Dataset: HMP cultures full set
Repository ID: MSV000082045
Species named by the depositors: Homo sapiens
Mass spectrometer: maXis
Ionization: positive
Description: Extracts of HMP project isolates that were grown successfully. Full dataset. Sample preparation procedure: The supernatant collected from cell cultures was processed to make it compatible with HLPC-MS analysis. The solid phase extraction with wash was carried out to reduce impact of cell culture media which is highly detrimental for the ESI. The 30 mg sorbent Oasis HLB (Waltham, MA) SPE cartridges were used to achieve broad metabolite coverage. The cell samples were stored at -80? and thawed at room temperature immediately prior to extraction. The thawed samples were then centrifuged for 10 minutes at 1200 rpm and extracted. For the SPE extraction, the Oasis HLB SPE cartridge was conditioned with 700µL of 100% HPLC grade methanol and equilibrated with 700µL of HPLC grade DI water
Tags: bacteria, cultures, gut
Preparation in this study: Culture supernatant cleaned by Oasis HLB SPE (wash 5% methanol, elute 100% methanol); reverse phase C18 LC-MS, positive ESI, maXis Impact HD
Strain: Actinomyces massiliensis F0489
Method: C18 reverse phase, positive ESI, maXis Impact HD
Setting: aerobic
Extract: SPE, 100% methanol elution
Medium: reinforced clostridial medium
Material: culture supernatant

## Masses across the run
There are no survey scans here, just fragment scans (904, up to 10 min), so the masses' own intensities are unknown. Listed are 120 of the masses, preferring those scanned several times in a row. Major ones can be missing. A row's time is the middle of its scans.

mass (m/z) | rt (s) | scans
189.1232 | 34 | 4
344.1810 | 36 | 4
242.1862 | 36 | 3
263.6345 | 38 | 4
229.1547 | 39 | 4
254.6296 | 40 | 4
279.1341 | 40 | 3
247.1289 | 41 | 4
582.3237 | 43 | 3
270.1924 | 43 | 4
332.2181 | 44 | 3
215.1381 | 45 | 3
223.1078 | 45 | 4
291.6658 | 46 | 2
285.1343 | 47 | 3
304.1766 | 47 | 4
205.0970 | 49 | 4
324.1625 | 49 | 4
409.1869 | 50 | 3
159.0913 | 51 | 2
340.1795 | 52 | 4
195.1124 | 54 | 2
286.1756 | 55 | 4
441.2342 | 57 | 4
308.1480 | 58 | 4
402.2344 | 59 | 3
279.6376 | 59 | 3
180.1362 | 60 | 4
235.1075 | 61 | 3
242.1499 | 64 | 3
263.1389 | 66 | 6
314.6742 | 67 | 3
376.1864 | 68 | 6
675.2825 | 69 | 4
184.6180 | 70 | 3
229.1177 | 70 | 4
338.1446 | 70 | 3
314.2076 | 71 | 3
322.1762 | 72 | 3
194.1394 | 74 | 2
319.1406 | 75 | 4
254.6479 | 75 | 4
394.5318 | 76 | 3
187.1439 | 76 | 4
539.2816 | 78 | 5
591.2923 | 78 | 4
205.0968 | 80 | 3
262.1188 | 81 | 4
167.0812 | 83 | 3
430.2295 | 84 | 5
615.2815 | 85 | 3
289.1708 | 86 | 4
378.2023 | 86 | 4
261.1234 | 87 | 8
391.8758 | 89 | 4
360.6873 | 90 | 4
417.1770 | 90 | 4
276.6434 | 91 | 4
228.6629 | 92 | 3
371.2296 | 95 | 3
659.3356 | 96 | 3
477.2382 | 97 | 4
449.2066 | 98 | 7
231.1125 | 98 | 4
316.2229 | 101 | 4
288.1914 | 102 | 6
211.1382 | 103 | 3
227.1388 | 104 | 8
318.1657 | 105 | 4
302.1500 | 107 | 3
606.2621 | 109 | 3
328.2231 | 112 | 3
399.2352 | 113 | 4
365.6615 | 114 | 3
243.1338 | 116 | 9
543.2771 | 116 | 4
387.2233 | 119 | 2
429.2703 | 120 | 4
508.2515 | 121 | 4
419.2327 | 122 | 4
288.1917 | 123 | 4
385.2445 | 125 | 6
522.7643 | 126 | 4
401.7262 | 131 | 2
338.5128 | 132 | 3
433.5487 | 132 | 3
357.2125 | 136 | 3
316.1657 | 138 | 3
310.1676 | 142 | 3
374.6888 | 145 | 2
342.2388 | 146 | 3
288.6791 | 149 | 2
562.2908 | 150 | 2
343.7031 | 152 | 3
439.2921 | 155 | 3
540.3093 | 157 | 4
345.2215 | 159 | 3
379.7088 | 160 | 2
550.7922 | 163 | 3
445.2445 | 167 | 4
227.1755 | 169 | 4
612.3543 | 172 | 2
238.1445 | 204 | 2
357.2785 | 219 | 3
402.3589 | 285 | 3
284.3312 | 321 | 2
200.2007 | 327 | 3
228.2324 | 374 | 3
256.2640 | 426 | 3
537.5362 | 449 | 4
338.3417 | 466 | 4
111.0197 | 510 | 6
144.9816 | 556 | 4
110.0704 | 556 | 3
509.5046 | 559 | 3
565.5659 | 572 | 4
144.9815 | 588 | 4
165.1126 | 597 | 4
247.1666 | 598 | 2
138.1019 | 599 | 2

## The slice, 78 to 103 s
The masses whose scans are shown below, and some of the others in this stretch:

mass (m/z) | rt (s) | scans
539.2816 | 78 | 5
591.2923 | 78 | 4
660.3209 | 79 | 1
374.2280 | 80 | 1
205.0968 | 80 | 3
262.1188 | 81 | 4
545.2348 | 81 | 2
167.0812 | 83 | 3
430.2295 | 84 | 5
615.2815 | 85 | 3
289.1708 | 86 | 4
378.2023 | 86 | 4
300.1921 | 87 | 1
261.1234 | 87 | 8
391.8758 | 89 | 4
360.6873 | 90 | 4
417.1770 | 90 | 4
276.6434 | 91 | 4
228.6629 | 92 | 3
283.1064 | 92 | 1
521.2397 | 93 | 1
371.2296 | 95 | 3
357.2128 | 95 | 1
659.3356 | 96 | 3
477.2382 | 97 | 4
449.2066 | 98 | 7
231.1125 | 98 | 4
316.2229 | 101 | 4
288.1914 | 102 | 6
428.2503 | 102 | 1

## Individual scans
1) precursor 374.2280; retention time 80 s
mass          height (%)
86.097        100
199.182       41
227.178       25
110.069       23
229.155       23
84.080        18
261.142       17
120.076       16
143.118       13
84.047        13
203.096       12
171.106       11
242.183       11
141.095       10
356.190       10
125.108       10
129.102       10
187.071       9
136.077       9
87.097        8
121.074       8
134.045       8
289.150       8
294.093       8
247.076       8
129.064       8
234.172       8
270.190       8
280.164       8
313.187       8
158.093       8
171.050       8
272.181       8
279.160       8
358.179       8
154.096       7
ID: Likely formula C17H31N3O6 ([M+H]+, ion C17H32N3O6+).
Candidates for C17H31N3O6 [M+H]+, with the chance of each: 0.29 Leu-Leu-Glu, CC(C)CC(N)C(=O)NC(CC(C)C)C(=O)NC(CCC(=O)O)C(=O)O | 0.11 Leu-Ile-Glu, CCC(C)C(NC(=O)C(N)CC(C)C)C(=O)NC(CCC(=O)O)C(=O)O | 0.10 Ile-Ile-Glu, CCC(C)C(N)C(=O)NC(C(=O)NC(CCC(=O)O)C(=O)O)C(C)CC | 0.07 Ile-Leu-Glu, CCC(C)C(N)C(=O)NC(CC(C)C)C(=O)NC(CCC(=O)O)C(=O)O | 0.43 other
Peaks: m/z 280.164 C14H22N3O3+ | m/z 279.160 C16H23O4+ | m/z 261.142 C11H21N2O5+ | m/z 229.155 C11H21N2O3+ | m/z 187.071 C7H11N2O4+ | m/z 158.093 C6H12N3O2+ | m/z 154.096 C7H12N3O+ | m/z 143.118 C7H15N2O+ | m/z 134.045 C4H8NO4+ | m/z 129.064 C5H9N2O2+ | m/z 125.108 C7H13N2+ | m/z 86.097 C5H12N+ | m/z 84.080 C5H10N+

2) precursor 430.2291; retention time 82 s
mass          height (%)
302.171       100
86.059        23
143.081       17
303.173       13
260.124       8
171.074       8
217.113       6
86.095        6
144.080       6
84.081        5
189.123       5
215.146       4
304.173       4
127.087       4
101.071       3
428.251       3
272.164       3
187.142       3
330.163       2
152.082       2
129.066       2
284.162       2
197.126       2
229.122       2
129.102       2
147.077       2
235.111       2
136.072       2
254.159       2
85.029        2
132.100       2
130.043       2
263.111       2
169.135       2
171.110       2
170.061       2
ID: Likely formula C18H31N5O7 ([M+H]+, ion C18H32N5O7+). Class: Carboxylic acids and derivatives. A better scan would help confirm this.
Candidates for C18H31N5O7 [M+H]+, with the chance of each: 0.08 CC(C)CC(NC(=O)CN)C(=O)N1CC(O)CC1C(=O)NCC(=O)NC(C)C(=O)O (in silico) | 0.03 CCC(C)C(NC(=O)CN)C(=O)N1CC(O)CC1C(=O)NCC(=O)NC(C)C(=O)O (in silico) | 0.89 other
Peaks: m/z 302.171 C13H24N3O5+ | m/z 260.124 C10H18N3O5+ | m/z 189.123 C8H17N2O3+ | m/z 144.080 C10H10N+ | m/z 143.081 C6H11N2O2+ | m/z 86.095 C5H12N+ | m/z 86.059 C4H8NO+ | m/z 84.081 C5H10N+

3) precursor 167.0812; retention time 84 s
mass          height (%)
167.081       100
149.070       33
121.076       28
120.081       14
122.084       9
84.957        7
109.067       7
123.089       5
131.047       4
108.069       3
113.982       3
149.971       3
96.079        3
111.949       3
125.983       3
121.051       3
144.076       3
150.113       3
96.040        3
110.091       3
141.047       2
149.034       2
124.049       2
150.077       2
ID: Likely formula C8H10N2O2 ([M+H]+, ion C8H11N2O2+). A better scan would help confirm this.
Peaks: m/z 167.081 precursor | m/z 149.070 C8H9N2O+ (loss of H2O) | m/z 122.084 C7H10N2+• | m/z 121.076 C7H9N2+ (loss of CH2O2) | m/z 96.079 C6H10N+ (loss of C2HNO2)

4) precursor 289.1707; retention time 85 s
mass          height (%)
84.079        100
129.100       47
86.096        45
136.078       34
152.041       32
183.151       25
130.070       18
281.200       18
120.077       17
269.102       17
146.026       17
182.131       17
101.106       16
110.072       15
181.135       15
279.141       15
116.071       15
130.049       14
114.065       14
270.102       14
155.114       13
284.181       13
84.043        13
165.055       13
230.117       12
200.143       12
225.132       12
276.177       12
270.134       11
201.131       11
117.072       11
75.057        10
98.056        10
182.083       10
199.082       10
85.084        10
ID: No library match. Formula: undetermined. Small ions: 116.071 C5H10NO2+, 101.106 C5H13N2+, 86.096 C5H12N+.

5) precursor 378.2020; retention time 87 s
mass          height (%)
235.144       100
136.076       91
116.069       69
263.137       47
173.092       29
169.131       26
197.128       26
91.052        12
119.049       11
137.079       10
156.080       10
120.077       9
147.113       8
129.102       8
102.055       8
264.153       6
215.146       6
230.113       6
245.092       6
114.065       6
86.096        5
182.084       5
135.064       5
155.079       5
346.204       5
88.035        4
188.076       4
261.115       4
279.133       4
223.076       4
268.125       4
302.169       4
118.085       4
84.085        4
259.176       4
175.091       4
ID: [M+H]+ of C19H27N3O5; a weak lead is Tyr-Val-Pro, CC(C)C(NC(=O)C(N)Cc1ccc(O)cc1)C(=O)N1CCCC1C(=O)O or something close to it. Class: Carboxylic acids and derivatives.
Peaks: m/z 302.169 C13H24N3O5+ (loss of C6H4) | m/z 279.133 C14H19N2O4+ (loss of C5H9NO) | m/z 263.137 C14H19N2O3+ | m/z 245.092 C13H13N2O3+ | m/z 235.144 C13H19N2O2+ | m/z 230.113 C9H16N3O4+ | m/z 197.128 C10H17N2O2+ | m/z 173.092 C7H13N2O3+ | m/z 156.080 C11H10N+ | m/z 147.113 C6H15N2O2+ | m/z 136.076 C8H10NO+ | m/z 135.064 C5H11O4+ | m/z 119.049 C8H7O+ | m/z 118.085 C5H12NO2+ | m/z 116.069 C5H10NO2+ | m/z 114.065 C4H8N3O+ | m/z 102.055 C4H8NO2+ | m/z 86.096 C5H12N+

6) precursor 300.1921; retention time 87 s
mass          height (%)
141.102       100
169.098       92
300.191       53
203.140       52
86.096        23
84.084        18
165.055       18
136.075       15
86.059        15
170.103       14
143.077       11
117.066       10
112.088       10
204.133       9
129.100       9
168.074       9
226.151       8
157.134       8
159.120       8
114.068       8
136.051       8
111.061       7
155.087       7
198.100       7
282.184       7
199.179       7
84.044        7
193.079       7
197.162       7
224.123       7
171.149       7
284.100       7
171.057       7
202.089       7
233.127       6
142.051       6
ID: Best ion formula, uncertain: C14H26N3O4+.
Candidates for C14H25N3O4 [M+H]+, with the chance of each: 0.20 Pro-Ala-Ile, CCC(C)C(NC(=O)C(C)NC(=O)C1CCCN1)C(=O)O | 0.06 Ala-Pro-Leu, CC(C)CC(NC(=O)C1CCCN1C(=O)C(C)N)C(=O)O | 0.74 other
Peaks: m/z 300.191 precursor | m/z 233.127 C13H17N2O2+ | m/z 204.133 C8H18N3O3+ (loss of C6H8O) | m/z 203.140 C9H19N2O3+ (loss of C5H7NO) | m/z 199.179 C11H23N2O+ | m/z 171.149 C9H19N2O+ | m/z 169.098 C8H13N2O2+ | m/z 165.055 C9H9O3+ | m/z 157.134 C8H17N2O+ | m/z 141.102 C7H13N2O+ | m/z 136.075 C8H10NO+ | m/z 136.051 C6H6N3O+ | m/z 117.066 C4H9N2O2+ | m/z 86.096 C5H12N+ | m/z 86.059 C4H8NO+ | m/z 84.044 C4H6NO+

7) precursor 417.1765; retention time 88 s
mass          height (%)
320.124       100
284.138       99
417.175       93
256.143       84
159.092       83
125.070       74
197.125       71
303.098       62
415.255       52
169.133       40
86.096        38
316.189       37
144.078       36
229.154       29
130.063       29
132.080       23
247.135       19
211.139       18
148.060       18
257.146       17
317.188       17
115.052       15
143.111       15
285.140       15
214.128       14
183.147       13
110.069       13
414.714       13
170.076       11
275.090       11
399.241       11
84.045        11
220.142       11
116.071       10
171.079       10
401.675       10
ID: [M+H]+ of C20H24N4O6; probably O=C(O)CC(NC(=O)C(Cc1c[nH]c2ccccc12)NC(=O)C1CCCN1)C(=O)O or a near isomer.
Peaks: m/z 417.175 precursor | m/z 320.124 C15H18N3O5+ (loss of C5H7NO) | m/z 316.189 C17H24N4O2+• | m/z 303.098 C15H15N2O5+ | m/z 284.138 C16H18N3O2+ | m/z 275.090 C15H15O5+ | m/z 256.143 C15H18N3O+ | m/z 247.135 C18H17N+• | m/z 220.142 C12H18N3O+ | m/z 197.125 C5H17N4O4+ | m/z 183.147 C10H19N2O+ | m/z 170.076 C3H12N3O5+ | m/z 169.133 C9H17N2O+ | m/z 159.092 C10H11N2+ | m/z 148.060 C5H10NO4+ | m/z 132.080 C9H10N+ | m/z 125.070 C6H9N2O+ | m/z 116.071 C5H10NO2+ | m/z 86.096 C5H12N+ | m/z 84.045 C4H6NO+

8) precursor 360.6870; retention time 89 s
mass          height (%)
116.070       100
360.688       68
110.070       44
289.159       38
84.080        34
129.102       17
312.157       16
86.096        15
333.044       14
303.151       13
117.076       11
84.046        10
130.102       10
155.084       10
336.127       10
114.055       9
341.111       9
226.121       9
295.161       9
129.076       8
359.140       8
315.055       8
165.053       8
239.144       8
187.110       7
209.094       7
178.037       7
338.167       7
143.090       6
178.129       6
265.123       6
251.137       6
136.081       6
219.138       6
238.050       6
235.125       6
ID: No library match. Formula: undetermined. Small ions: 116.070 C5H10NO2+, 114.055 C5H8NO2+, 86.096 C5H12N+, 84.080 C5H10N+.

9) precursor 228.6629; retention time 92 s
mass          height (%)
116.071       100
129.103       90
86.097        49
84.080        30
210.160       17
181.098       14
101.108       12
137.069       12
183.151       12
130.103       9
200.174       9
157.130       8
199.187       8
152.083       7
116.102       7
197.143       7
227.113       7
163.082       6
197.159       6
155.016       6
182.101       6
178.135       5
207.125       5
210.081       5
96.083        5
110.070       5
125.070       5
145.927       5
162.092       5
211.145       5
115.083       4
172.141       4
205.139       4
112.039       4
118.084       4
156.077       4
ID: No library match. Formula: undetermined.

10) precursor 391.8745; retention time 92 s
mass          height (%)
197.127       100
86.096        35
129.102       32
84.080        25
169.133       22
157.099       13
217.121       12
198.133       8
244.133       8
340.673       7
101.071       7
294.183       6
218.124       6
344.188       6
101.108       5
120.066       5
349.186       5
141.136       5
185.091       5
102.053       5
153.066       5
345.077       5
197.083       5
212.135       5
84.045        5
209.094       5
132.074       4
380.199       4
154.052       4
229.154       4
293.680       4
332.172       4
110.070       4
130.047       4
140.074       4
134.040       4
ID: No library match. Formula: undetermined. Small ions: 101.108 C5H13N2+, 101.071 C4H9N2O+, 86.096 C5H12N+, 84.080 C5H10N+.

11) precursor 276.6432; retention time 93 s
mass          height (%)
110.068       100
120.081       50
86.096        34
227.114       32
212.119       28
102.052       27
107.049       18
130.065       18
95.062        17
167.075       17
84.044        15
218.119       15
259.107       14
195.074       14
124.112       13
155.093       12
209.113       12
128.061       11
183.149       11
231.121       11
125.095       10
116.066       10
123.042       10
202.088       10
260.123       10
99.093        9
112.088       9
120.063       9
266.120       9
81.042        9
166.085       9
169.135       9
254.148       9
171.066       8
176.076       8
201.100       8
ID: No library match. Formula: undetermined.

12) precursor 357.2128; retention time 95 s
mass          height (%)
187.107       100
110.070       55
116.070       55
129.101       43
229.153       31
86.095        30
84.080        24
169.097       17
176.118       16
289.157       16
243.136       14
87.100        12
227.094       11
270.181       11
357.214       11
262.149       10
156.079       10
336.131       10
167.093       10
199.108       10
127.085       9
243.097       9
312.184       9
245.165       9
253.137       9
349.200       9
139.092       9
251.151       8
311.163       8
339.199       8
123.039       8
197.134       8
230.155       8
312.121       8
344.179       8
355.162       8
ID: Likely formula C16H28N4O5 ([M+H]+, ion C16H29N4O5+).
Candidates for C16H28N4O5 [M+H]+, with the chance of each: 0.05 Gln-Leu-Pro, CC(C)CC(NC(=O)C(N)CCC(N)=O)C(=O)N1CCCC1C(=O)O | 0.05 CC(=O)NC(CCCCN)C(=O)NC(C)C(=O)N1CCCC1C(=O)O (in silico) | 0.90 other
Peaks: m/z 357.214 precursor | m/z 270.181 C13H24N3O3+ (loss of C3H5NO2) | m/z 245.165 C15H21N2O+ | m/z 243.136 C14H17N3O+• | m/z 243.097 C10H15N2O5+ | m/z 229.153 C11H21N2O3+ | m/z 227.094 C14H13NO2+• | m/z 199.108 C9H15N2O3+ | m/z 187.107 C8H15N2O3+ | m/z 176.118 C10H14N3+ | m/z 169.097 C8H13N2O2+ | m/z 167.093 C7H11N4O+ | m/z 156.079 C11H10N+ | m/z 123.039 C2H7N2O4+ | m/z 116.070 C5H10NO2+ | m/z 110.070 C5H8N3+ | m/z 86.095 C5H12N+ | m/z 84.080 C5H10N+

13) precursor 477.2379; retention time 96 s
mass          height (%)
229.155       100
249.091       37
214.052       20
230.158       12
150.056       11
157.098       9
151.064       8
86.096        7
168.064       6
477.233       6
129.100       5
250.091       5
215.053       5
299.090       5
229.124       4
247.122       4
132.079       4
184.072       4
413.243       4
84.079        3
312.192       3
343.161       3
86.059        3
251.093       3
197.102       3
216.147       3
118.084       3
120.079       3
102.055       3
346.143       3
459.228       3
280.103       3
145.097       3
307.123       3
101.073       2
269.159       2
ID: Likely formula C20H36N4O7S ([M+H]+, ion C20H37N4O7S+). Class: Polypeptides.
Candidates for C20H36N4O7S [M+H]+, with the chance of each: 0.08 CCC(C)C(NC(=O)C1CCCN1C(=O)C(CCS(C)=O)NC(=O)C(N)C(C)O)C(=O)O (in silico) | 0.03 CC(C)CC(NC(=O)C1CCCN1C(=O)C(CCS(C)=O)NC(=O)C(N)C(C)O)C(=O)O (in silico) | 0.89 other
Peaks: m/z 477.233 precursor | m/z 299.090 C9H19N2O7S+ | m/z 250.091 C9H16NO7+ | m/z 229.155 C11H21N2O3+ | m/z 215.053 C13H11OS+ | m/z 214.052 C9H12NO3S+ | m/z 157.098 C7H13N2O2+ | m/z 86.096 C5H12N+

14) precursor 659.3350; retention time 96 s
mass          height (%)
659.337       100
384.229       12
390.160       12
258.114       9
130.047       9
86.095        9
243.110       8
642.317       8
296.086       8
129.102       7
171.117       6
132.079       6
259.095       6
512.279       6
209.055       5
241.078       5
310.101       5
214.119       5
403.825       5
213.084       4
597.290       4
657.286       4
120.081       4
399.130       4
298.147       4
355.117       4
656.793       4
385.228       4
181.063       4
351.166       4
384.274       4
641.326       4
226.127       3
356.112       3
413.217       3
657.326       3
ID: Best ion formula, uncertain: C27H47N8O11+. A better scan would help confirm this.
Peaks: m/z 659.337 precursor | m/z 641.326 C27H45N8O10+ (loss of H2O) | m/z 597.290 C26H41N6O10+ (loss of CH6N2O) | m/z 413.217 C21H33O8+ | m/z 399.130 C18H23O10+ | m/z 226.127 C8H20NO6+ | m/z 214.119 C9H16N3O3+ | m/z 171.117 C13H15+ | m/z 86.095 C5H12N+

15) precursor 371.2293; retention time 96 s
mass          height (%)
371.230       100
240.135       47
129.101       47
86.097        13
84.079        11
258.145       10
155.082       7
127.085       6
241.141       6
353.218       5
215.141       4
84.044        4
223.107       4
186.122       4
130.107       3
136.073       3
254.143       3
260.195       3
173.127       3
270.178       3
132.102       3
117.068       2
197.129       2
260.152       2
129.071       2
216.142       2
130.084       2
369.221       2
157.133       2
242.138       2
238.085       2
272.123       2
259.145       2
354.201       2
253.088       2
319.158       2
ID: Best ion formula, uncertain: C17H31N4O5+.
Peaks: m/z 371.230 precursor | m/z 353.218 C17H29N4O4+ (loss of H2O) | m/z 272.123 C11H18N3O5+ (loss of C6H13N) | m/z 260.195 C12H26N3O3+ | m/z 258.145 C11H20N3O4+ | m/z 223.107 C11H15N2O3+ | m/z 215.141 C15H19O+ | m/z 197.129 C10H17N2O2+ | m/z 186.122 C8H16N3O2+ | m/z 173.127 C8H17N2O2+ | m/z 157.133 C8H17N2O+ | m/z 132.102 C6H14NO2+ | m/z 127.085 C6H11N2O+ | m/z 86.097 C5H12N+ | m/z 84.044 C4H6NO+

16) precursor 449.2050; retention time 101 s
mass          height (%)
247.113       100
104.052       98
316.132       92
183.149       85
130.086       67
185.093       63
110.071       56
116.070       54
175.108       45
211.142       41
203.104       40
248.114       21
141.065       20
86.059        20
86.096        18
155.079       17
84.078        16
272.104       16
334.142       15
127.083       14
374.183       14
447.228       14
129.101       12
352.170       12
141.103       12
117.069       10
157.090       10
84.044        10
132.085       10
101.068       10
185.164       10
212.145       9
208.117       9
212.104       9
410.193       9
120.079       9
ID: [M+H]+ of C18H32N4O7S; a weak lead is CSCCC(NC(=O)C(NC(=O)C(N)C(C)O)C(C)O)C(=O)N1CCCC1C(=O)O or something close to it. Class: Carboxylic acids and derivatives.
Peaks: m/z 410.193 C16H32N3O7S+ (loss of C2HN) | m/z 352.170 C17H26N3O3S+ | m/z 334.142 C13H24N3O5S+ | m/z 316.132 C13H22N3O4S+ | m/z 272.104 C11H18N3O3S+ | m/z 247.113 C15H19OS+ | m/z 211.142 C11H19N2O2+ | m/z 208.117 C8H18NO5+ | m/z 203.104 C8H15N2O4+ | m/z 185.164 C10H21N2O+ | m/z 185.093 C11H11N3+• | m/z 183.149 C10H19N2O+ | m/z 175.108 C7H15N2O3+ | m/z 141.065 C6H9N2O2+ | m/z 132.085 C6H14NS+ | m/z 130.086 C6H12NO2+ | m/z 117.069 C9H9+ | m/z 116.070 C5H10NO2+ | m/z 110.071 C5H8N3+ | m/z 104.052 C4H10NS+ | m/z 86.096 C5H12N+ | m/z 84.044 C4H6NO+

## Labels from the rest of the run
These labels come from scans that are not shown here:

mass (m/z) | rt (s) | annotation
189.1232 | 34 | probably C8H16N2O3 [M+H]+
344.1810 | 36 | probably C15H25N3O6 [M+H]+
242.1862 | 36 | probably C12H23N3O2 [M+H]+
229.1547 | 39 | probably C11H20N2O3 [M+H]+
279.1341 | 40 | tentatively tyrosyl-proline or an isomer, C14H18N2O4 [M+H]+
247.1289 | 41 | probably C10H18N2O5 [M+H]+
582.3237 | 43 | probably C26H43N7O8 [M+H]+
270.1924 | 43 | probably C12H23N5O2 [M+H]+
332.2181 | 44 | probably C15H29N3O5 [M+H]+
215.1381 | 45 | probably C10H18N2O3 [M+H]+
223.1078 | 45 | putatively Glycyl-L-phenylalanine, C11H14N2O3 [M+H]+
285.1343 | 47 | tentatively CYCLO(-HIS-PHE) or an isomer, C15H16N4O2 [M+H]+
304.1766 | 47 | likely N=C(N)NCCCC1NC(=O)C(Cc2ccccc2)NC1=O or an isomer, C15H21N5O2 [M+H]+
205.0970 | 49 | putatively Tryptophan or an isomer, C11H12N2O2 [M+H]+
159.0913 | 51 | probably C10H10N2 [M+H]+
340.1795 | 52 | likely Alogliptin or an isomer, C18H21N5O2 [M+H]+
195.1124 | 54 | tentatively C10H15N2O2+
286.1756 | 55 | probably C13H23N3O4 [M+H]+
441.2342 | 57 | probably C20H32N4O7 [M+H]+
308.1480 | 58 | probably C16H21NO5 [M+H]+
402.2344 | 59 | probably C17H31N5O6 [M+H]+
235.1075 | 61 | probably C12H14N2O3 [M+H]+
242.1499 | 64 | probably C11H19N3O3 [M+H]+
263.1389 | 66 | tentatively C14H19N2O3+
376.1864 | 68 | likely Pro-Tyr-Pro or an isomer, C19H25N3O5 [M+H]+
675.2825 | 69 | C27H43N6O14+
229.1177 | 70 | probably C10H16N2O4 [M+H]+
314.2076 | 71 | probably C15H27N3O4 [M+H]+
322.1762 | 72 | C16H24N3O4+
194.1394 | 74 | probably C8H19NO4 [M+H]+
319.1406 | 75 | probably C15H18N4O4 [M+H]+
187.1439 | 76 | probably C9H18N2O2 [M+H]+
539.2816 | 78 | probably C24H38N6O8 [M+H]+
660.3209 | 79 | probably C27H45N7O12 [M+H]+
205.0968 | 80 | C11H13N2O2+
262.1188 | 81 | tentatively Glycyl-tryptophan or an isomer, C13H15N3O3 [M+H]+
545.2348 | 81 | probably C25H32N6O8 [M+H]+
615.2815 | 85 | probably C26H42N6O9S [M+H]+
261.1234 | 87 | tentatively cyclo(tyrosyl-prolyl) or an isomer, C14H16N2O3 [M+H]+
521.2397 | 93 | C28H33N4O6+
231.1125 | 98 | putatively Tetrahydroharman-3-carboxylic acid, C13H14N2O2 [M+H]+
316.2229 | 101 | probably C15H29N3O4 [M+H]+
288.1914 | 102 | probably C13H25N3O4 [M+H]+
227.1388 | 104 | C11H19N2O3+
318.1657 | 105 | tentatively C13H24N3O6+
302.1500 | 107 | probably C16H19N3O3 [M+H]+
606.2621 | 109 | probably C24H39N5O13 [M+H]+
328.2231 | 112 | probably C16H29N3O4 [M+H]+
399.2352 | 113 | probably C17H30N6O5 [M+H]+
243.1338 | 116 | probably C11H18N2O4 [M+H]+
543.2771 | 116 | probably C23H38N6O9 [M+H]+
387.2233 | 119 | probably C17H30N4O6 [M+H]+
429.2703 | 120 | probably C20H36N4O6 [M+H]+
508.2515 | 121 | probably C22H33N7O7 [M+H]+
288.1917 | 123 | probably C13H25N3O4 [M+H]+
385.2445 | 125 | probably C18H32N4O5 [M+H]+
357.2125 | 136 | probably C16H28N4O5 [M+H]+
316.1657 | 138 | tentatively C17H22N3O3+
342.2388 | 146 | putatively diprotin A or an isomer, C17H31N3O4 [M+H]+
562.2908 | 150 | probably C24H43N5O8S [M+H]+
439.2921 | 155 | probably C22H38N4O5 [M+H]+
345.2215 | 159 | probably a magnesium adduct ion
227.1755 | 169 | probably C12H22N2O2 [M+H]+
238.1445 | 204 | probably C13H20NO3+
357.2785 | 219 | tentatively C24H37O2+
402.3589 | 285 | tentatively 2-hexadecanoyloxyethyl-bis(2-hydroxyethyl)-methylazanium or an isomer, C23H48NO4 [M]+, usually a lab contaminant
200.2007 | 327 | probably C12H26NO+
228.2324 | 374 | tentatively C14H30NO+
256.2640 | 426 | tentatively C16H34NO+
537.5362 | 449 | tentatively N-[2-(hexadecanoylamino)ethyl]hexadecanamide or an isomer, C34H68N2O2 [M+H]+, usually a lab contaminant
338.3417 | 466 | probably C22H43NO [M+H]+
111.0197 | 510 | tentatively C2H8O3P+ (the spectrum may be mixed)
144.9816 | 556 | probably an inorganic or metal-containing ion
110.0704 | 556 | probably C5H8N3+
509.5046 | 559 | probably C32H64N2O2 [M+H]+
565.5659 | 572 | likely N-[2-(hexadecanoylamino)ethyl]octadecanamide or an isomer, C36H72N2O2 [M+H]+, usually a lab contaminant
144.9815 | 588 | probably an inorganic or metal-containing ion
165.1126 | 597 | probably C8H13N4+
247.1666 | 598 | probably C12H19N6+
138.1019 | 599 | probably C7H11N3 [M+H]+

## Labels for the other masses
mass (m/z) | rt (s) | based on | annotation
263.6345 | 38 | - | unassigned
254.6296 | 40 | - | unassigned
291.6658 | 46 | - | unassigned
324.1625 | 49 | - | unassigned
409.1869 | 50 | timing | probably [2M+H]+ of the molecule that gives 205.0970 (putatively Tryptophan or an isomer)
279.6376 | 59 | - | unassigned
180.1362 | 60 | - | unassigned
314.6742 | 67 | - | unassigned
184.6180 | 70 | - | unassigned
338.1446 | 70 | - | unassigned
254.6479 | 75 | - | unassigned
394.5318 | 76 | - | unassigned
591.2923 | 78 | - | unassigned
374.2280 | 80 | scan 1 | probably C17H31N3O6 [M+H]+
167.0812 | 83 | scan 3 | probably C8H10N2O2 [M+H]+
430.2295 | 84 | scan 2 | probably C18H31N5O7 [M+H]+
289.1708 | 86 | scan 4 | unassigned
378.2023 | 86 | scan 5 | tentatively Tyr-Val-Pro or an isomer, C19H27N3O5 [M+H]+
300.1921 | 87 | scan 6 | tentatively C14H26N3O4+
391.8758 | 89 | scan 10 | unassigned
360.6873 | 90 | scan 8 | unassigned
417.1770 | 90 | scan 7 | likely O=C(O)CC(NC(=O)C(Cc1c[nH]c2ccccc12)NC(=O)C1CCCN1)C(=O)O or an isomer, C20H24N4O6 [M+H]+
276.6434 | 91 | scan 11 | unassigned
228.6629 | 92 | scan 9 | unassigned
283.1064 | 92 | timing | probably [M+Na]+ of the molecule that gives 261.1234 (tentatively cyclo(tyrosyl-prolyl) or an isomer)
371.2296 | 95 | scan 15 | tentatively C17H31N4O5+
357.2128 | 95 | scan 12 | probably C16H28N4O5 [M+H]+
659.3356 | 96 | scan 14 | tentatively C27H47N8O11+
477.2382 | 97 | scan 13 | probably C20H36N4O7S [M+H]+
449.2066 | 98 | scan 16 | tentatively CSCCC(NC(=O)C(NC(=O)C(N)C(C)O)C(C)O)C(=O)N1CCCC1C(=O)O or an isomer, C18H32N4O7S [M+H]+
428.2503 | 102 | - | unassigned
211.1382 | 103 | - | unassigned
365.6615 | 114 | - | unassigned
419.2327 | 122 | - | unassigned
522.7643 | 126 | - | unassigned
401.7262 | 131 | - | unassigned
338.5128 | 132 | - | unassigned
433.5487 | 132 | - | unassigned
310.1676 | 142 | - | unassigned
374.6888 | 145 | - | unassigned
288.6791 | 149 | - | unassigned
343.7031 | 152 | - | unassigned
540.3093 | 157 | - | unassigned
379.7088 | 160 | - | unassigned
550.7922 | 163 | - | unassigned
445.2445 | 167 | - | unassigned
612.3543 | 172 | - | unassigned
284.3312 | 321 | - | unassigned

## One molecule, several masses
- At 49 s, 2 masses probably come from one molecule, putatively Tryptophan or an isomer (C11H12N2O2): 205.0970 [M+H]+ and 409.1869 [2M+H]+.
- At 87 s, 2 masses probably come from one molecule, tentatively cyclo(tyrosyl-prolyl) or an isomer (C14H16N2O3): 261.1234 [M+H]+ and 283.1064 [M+Na]+.